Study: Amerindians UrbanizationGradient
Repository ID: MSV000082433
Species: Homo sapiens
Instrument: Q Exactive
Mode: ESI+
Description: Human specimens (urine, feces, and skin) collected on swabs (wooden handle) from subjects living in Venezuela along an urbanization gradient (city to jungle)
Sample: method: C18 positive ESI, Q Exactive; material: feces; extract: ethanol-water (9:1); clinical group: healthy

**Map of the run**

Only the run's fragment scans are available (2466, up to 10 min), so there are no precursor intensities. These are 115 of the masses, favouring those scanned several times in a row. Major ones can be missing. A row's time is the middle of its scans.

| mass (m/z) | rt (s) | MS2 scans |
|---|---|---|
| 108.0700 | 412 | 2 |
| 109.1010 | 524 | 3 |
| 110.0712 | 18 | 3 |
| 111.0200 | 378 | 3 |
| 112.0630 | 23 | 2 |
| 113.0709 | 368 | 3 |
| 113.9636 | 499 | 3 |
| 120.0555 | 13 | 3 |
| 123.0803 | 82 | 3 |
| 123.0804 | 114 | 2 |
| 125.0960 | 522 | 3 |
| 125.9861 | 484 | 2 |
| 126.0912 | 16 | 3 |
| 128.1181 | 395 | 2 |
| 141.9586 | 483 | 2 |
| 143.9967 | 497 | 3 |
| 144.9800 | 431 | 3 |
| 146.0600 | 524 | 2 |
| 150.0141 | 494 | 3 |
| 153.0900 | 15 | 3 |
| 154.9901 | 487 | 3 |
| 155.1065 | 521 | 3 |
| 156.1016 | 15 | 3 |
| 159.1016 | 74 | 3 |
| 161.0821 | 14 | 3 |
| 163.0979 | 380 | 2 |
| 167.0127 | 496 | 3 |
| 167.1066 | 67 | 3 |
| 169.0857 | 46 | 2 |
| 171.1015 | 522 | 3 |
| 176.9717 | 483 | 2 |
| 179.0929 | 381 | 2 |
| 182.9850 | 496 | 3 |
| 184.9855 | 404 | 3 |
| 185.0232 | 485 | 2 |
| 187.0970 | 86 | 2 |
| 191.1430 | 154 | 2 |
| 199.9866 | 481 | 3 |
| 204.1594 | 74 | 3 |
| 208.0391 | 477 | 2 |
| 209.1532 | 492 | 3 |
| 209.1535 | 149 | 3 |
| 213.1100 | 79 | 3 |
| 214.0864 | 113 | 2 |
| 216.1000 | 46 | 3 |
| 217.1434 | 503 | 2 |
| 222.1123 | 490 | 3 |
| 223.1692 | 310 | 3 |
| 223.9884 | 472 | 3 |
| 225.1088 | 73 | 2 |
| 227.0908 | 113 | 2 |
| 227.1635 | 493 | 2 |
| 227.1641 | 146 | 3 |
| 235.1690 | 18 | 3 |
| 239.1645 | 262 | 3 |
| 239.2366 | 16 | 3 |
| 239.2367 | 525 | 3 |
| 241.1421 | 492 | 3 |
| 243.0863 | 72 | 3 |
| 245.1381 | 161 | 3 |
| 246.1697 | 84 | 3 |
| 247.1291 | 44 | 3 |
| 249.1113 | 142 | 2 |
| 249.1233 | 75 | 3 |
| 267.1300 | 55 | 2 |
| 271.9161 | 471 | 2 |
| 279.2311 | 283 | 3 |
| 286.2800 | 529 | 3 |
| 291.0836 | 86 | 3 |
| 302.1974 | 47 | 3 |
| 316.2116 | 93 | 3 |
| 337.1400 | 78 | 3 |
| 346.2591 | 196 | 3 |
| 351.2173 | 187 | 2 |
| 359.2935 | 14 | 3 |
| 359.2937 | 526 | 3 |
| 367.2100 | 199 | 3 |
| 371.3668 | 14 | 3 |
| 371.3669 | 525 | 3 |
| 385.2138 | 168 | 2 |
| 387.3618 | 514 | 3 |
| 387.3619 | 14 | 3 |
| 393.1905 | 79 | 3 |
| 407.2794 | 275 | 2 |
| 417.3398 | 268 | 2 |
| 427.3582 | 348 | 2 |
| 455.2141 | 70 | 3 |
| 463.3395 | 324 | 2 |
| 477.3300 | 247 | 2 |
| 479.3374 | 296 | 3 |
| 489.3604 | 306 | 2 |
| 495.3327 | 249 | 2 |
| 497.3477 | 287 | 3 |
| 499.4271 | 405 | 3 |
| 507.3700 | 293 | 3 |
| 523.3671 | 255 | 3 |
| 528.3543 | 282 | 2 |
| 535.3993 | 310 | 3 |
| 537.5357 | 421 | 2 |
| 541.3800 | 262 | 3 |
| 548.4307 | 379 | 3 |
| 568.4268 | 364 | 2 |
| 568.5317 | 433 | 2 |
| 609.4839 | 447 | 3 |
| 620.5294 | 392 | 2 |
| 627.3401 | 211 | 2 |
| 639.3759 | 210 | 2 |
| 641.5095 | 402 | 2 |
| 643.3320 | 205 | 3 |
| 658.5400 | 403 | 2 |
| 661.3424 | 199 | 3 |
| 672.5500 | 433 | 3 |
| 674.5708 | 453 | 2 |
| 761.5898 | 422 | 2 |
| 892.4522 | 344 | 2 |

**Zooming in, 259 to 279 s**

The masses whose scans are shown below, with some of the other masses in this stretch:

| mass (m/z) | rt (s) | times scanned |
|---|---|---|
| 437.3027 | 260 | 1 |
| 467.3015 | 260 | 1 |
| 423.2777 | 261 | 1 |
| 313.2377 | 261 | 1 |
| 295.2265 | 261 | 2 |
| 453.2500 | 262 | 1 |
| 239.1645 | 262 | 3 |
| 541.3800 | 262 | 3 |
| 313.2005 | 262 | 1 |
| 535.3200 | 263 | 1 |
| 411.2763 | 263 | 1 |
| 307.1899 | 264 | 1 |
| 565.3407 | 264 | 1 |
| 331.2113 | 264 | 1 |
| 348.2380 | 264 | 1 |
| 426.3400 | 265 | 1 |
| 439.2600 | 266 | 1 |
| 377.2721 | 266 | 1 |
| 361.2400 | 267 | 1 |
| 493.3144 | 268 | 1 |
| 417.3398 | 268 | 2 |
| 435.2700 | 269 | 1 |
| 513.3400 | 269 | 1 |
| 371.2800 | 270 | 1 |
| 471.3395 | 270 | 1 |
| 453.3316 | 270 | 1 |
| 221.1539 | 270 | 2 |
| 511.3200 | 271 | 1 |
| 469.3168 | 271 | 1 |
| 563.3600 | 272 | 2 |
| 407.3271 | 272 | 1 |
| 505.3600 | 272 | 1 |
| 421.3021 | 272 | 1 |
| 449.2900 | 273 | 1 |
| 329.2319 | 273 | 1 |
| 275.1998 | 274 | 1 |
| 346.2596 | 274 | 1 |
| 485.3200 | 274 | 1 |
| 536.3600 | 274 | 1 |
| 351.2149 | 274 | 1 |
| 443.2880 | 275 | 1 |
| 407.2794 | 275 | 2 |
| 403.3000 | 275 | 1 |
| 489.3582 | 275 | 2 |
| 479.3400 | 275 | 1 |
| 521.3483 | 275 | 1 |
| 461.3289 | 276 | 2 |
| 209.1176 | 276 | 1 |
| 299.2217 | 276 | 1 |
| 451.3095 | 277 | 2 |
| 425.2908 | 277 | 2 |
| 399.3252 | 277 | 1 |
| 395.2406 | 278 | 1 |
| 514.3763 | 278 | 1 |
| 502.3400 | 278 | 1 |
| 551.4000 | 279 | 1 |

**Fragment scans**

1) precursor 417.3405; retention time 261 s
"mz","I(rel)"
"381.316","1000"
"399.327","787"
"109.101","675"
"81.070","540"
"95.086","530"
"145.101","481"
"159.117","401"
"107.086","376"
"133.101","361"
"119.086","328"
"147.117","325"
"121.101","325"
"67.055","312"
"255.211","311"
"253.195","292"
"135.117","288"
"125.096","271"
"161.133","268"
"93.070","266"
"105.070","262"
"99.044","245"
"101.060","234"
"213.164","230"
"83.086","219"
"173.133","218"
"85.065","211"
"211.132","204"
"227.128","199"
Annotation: By mass alone: 159.117 C12H15+, 145.101 C11H13+, 109.101 C8H13+, 95.086 C7H11+, 81.070 C6H9+.

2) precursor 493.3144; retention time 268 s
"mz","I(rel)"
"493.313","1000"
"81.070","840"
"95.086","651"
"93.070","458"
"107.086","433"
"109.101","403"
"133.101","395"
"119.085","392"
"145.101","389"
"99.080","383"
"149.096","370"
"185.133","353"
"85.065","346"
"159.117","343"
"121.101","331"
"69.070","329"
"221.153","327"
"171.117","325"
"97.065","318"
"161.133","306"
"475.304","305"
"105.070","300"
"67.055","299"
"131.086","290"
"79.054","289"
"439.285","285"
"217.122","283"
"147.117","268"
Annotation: Peaks explained: 95.086 C7H11+, 93.070 C7H9+, 81.070 C6H9+. Ion C28H45O7+; neutral C28H44O7, RDBE 7; structure open.

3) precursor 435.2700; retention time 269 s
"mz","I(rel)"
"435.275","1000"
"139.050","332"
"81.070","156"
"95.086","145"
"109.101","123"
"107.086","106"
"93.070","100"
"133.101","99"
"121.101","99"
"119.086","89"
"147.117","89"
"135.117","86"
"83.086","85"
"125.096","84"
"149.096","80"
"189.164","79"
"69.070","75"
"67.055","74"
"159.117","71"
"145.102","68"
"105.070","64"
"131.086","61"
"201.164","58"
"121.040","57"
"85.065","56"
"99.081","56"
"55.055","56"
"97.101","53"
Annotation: By mass alone: 139.050 C6H7N2O2+, 109.101 C8H13+, 107.086 C8H11+, 95.086 C7H11+, 81.070 C6H9+.

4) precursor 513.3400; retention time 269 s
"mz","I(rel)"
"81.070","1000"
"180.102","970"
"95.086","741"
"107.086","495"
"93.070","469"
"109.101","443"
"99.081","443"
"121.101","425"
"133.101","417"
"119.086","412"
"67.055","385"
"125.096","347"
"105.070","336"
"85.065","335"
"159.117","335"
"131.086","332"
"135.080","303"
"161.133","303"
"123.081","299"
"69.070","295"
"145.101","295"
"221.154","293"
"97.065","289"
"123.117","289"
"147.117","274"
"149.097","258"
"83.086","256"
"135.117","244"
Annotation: Ion C28H49O8+, likely [M+H]+ of C28H48O8; structure open.

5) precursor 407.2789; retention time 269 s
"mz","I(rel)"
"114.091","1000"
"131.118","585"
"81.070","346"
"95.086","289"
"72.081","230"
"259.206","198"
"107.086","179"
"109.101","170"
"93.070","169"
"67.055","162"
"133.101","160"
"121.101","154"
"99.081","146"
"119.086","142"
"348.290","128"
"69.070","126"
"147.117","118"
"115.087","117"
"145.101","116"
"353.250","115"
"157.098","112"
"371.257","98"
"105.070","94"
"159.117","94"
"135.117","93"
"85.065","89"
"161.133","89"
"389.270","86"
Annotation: Fragment formulas: 259.206 C18H27O+, 107.086 C8H11+, 95.086 C7H11+, 81.070 C6H9+. Ion formula C24H39O5+; adduct and structure open.

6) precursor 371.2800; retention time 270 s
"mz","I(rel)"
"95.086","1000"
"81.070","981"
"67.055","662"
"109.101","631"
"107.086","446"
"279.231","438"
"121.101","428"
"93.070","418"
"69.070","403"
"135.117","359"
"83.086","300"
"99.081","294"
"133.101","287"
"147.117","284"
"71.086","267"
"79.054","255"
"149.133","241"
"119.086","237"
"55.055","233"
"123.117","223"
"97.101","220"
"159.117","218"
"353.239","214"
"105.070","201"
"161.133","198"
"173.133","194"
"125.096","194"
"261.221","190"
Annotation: Ion C21H39O5+, likely [M+H]+ of C21H38O5; structure open.

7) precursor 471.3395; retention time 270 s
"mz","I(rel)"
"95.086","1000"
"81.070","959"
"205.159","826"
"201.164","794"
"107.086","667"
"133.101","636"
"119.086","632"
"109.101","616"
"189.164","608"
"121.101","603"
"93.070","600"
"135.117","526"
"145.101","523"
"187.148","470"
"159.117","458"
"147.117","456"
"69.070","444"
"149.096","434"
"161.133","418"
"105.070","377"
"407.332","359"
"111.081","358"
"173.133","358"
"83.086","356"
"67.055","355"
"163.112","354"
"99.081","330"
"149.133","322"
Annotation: By mass alone: 119.086 C9H11+, 109.101 C8H13+, 107.086 C8H11+, 95.086 C7H11+, 81.070 C6H9+.

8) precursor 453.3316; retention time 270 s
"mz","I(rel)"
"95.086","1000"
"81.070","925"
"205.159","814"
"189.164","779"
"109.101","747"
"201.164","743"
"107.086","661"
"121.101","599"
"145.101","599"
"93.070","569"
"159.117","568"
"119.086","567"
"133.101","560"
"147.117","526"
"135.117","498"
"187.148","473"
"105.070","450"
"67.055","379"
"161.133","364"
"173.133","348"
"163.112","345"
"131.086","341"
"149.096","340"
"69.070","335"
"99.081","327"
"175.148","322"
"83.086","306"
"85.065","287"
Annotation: Ion C28H46NaO3+; neutral C28H46O3, RDBE 6; structure open.

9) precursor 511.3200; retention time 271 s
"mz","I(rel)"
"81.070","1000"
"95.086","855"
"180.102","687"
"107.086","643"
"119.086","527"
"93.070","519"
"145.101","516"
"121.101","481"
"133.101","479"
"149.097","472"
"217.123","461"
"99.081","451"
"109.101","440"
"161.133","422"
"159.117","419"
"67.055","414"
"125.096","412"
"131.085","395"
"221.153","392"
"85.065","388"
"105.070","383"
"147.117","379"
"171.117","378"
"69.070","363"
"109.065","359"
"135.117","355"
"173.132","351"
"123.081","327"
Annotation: Candidate ion formulas, none certain: C27H47N2O5S+ 0.31. By mass alone: 119.086 C9H11+, 107.086 C8H11+, 95.086 C7H11+, 93.070 C7H9+, 81.070 C6H9+.

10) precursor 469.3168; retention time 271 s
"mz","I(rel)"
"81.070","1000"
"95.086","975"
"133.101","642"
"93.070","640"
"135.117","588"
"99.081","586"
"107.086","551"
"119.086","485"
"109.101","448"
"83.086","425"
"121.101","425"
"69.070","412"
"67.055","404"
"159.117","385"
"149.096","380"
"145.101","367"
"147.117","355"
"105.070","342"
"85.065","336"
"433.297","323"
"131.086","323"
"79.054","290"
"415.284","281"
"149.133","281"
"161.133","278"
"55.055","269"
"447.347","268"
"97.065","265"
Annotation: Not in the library, but it fragments like Ecdysterone (CC(C)(O)CCC(O)C(C)(O)C1CCC2(O)C3=CC(=O)C4CC(O)C(O)CC4(C)C3CCC12C) offset by -12.0000 = -C. That gives C26H44O7 ([M+H]+). The formula is firmer than the structure.

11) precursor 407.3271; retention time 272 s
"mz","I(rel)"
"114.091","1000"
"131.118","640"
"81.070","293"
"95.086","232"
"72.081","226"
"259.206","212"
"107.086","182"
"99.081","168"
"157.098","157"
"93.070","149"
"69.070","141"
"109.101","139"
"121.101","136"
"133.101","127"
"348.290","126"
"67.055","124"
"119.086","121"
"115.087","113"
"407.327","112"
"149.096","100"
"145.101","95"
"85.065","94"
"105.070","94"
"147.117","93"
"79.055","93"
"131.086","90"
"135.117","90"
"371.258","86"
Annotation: Ion formula C24H43N2O3+; adduct and structure open.

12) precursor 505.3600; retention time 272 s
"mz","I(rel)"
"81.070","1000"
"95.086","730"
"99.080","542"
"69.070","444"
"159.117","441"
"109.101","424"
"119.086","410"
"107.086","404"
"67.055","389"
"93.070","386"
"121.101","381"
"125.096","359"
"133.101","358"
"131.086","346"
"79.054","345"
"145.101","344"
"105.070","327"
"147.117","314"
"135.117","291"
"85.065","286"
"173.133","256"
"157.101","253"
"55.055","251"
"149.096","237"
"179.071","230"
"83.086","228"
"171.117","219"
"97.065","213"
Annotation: By mass alone: 159.117 C12H15+, 109.101 C8H13+, 95.086 C7H11+, 81.070 C6H9+, 69.070 C5H9+.

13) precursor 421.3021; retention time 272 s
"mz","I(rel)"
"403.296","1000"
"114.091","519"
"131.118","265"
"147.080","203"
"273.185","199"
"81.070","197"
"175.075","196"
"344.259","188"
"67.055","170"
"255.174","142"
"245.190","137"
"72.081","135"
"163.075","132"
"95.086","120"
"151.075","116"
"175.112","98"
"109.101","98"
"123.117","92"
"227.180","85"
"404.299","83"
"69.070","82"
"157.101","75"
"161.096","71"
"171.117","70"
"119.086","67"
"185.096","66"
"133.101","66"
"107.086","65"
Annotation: Ion C24H41N2O4+, likely [M+H]+ of C24H40N2O4; structure open.

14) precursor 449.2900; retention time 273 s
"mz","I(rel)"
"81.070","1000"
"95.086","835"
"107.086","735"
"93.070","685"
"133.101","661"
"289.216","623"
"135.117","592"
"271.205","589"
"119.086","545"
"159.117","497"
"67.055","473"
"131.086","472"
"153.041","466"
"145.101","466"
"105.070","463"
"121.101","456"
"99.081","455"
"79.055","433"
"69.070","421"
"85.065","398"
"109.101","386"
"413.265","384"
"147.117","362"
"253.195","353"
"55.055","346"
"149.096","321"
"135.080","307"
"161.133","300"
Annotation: Ion formula C26H41O6+; adduct and structure open.

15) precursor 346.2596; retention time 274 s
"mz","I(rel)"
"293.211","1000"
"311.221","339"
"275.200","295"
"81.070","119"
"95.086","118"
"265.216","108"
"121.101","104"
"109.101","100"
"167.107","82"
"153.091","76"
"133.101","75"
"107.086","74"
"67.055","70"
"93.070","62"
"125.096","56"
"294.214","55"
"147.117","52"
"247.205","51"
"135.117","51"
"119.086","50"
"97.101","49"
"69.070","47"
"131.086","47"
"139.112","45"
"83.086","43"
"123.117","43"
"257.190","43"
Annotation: Peaks explained: 311.221 C18H31O4+, 293.211 C18H29O3+, 275.200 C18H27O2+, 265.216 C17H29O2+, 95.086 C7H11+, 81.070 C6H9+. Level 3: related to the [M+NH4]+ ion of alprostadil, CCCCCC(O)C=CC1C(O)CC(=O)C1CCCCCCC(=O)O, with -C2H2 (-26.0157 Da). That gives C18H32O5 ([M+NH4]+). The link is tentative.

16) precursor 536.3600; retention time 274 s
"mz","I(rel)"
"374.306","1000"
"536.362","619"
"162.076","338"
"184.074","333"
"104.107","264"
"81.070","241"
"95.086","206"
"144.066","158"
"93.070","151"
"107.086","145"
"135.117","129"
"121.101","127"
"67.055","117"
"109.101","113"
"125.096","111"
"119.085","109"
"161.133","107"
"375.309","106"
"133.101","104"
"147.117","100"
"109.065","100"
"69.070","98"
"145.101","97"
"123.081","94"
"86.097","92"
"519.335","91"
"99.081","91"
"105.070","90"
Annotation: Candidate ion formulas, none certain: C30H50NO7+ 0.41. Losses from the precursor: C6H10O5 to 374.306. By mass alone: 144.066 C6H10NO3+, 104.107 C5H14NO+, 95.086 C7H11+, 93.070 C7H9+, 81.070 C6H9+. Possible markers: 104.107 (choline).

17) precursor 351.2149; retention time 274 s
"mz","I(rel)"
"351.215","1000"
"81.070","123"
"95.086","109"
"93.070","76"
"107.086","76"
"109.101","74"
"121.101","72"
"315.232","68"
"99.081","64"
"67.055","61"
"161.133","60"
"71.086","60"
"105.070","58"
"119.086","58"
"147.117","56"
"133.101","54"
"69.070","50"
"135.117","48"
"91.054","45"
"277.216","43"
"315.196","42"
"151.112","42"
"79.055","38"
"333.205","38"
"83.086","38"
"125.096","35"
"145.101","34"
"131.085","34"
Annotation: Appears at about the same time as scan 15, and the two masses fit one molecule, C18H32O5, as [M+NH4]+ there and [M+Na]+ here. The ion is then C18H32NaO5+.

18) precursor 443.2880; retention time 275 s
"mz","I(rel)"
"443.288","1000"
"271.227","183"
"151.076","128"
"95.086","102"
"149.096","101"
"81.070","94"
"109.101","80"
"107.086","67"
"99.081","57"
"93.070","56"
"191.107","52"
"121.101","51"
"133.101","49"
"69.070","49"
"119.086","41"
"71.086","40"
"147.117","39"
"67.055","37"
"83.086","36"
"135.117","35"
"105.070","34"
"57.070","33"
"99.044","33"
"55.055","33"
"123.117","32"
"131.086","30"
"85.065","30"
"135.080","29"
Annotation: By mass alone: 109.101 C8H13+, 107.086 C8H11+, 95.086 C7H11+, 93.070 C7H9+, 81.070 C6H9+.

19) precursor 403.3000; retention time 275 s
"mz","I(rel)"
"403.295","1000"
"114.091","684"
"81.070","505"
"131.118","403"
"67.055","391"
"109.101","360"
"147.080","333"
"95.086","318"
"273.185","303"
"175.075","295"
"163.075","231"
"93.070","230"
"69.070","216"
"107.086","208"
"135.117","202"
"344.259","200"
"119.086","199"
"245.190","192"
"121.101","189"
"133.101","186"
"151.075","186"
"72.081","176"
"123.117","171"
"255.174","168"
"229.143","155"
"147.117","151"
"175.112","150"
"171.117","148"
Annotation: By mass alone: 109.101 C8H13+, 95.086 C7H11+, 93.070 C7H9+, 81.070 C6H9+, 67.055 C5H7+.

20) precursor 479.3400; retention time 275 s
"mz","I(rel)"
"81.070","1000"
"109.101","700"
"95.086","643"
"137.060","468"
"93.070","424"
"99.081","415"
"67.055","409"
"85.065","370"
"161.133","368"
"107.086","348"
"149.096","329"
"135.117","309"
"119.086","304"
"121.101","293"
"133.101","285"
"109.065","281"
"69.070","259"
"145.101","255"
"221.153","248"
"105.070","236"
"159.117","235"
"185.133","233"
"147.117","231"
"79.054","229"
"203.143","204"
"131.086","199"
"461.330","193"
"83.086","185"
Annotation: Ion C28H47O6+, likely [M+H]+ of C28H46O6; structure open.

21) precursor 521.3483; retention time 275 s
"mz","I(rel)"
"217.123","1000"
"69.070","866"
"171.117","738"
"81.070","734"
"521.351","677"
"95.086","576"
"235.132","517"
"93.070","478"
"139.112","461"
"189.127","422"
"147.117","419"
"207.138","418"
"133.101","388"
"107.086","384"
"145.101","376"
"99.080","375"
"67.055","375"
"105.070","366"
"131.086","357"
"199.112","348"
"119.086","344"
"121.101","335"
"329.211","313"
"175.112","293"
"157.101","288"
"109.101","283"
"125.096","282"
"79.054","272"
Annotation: Ion formula probably C30H49O7+. This ion alone may not settle the call.

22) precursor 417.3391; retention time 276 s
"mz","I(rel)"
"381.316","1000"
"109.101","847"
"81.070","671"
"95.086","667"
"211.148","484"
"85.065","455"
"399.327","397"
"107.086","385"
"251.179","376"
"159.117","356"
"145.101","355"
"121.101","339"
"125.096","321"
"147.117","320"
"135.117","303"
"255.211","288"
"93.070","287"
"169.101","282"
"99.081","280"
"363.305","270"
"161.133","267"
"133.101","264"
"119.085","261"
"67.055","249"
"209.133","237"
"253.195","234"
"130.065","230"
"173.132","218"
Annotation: Ion C27H45O3+, likely [M+H-2H2O]+ of C27H48O5; structure open. Likely class: Steroids and steroid derivatives.
Candidates for C27H48O5 [M+H-2H2O]+, with the chance of each:
CC(CO)CC(O)CC(C)C1CCC2C3C(O)CC4CC(O)CCC4(C)C3CC(O)C12C: 0.06
Latimerol, CC(CCCC(CO)CO)C1CCC2C3C(O)CC4CC(O)CCC4(C)C3CC(O)C12C: 0.05
5beta-Bufol, CC(CCCC(C)(O)CO)C1CCC2C3C(O)CC4CC(O)CCC4(C)C3CC(O)C12C: 0.04
none of these: 0.85

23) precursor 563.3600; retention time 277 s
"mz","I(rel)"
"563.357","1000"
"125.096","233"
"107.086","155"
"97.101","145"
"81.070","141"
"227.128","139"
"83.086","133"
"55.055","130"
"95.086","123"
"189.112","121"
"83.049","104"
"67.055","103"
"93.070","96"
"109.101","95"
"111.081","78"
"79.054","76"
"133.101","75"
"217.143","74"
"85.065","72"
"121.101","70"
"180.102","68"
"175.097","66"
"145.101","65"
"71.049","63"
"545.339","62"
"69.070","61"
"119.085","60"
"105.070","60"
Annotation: Candidate ion formulas, none certain: C32H51O8+ 0.13. By mass alone: 107.086 C8H11+, 97.101 C7H13+, 83.086 C6H11+, 81.070 C6H9+, 55.055 C4H7+.

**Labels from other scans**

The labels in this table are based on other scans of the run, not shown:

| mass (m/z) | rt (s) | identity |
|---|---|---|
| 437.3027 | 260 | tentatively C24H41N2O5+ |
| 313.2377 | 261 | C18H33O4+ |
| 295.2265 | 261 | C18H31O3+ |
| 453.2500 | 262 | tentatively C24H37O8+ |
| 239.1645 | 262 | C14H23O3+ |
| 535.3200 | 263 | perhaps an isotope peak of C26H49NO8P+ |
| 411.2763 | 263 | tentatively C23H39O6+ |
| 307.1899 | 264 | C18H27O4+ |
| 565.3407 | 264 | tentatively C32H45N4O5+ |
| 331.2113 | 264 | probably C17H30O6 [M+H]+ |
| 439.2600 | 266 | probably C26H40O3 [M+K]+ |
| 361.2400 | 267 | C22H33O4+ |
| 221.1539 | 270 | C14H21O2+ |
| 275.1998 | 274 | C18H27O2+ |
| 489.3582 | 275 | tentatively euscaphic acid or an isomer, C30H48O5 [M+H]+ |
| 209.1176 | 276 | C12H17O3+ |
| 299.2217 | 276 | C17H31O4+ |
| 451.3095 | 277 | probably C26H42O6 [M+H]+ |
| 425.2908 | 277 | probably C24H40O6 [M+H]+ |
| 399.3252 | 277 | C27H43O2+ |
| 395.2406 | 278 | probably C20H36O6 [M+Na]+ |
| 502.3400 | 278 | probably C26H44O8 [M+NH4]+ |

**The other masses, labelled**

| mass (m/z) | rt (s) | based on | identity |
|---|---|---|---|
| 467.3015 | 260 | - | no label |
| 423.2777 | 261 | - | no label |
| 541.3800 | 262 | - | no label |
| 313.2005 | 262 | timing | probably [M+H-H2O]+ of the molecule that gives 331.2113 (C17H30O6) |
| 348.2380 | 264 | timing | probably [M+NH4]+ of the molecule that gives 331.2113 (C17H30O6) |
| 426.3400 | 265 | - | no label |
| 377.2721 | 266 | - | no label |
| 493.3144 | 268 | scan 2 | C28H45O7+ |
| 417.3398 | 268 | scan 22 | probably C27H48O5 [M+H-2H2O]+ |
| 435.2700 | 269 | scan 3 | no label |
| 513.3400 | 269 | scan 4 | probably C28H48O8 [M+H]+ |
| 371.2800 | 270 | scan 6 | probably C21H38O5 [M+H]+ |
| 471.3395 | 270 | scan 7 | no label |
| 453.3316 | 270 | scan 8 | C28H46NaO3+ |
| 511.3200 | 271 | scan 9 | no label |
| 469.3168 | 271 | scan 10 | probably C26H44O7 [M+H]+ |
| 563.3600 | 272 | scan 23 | no label |
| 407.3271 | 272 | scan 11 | C24H43N2O3+ |
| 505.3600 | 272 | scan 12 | no label |
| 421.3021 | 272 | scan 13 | probably C24H40N2O4 [M+H]+ |
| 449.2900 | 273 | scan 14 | C26H41O6+ |
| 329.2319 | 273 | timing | probably [M+H]+ of the molecule that gives 346.2596 (C18H32O5) |
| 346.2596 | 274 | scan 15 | probably C18H32O5 [M+NH4]+ |
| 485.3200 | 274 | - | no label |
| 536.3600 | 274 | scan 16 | no label |
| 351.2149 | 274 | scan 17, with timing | probably [M+Na]+ of the molecule that gives 346.2596 (C18H32O5) |
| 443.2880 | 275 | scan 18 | no label |
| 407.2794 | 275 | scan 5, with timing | probably [M+H-H2O]+ of the molecule that gives 425.2908 (C24H40O6) |
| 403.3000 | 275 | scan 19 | no label |
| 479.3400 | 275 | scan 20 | probably C28H46O6 [M+H]+ |
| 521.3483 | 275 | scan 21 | tentatively C30H49O7+ |
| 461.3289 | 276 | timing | probably [M+H-H2O]+ of the molecule that gives 479.3400 (C28H46O6) |
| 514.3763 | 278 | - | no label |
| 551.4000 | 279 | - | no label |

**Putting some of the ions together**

- At 264 s, 3 masses probably come from one molecule, C17H30O6: 331.2113 [M+H]+, 348.2380 [M+NH4]+ and 313.2005 [M+H-H2O]+.
- At 274 s, 3 masses probably come from one molecule, C18H32O5: 346.2596 [M+NH4]+, 329.2319 [M+H]+ and 351.2149 [M+Na]+.
- At 275 s, 2 masses probably come from one molecule, C28H46O6: 479.3400 [M+H]+ and 461.3289 [M+H-H2O]+.
- At 277 s, 2 masses probably come from one molecule, C24H40O6: 425.2908 [M+H]+ and 407.2794 [M+H-H2O]+.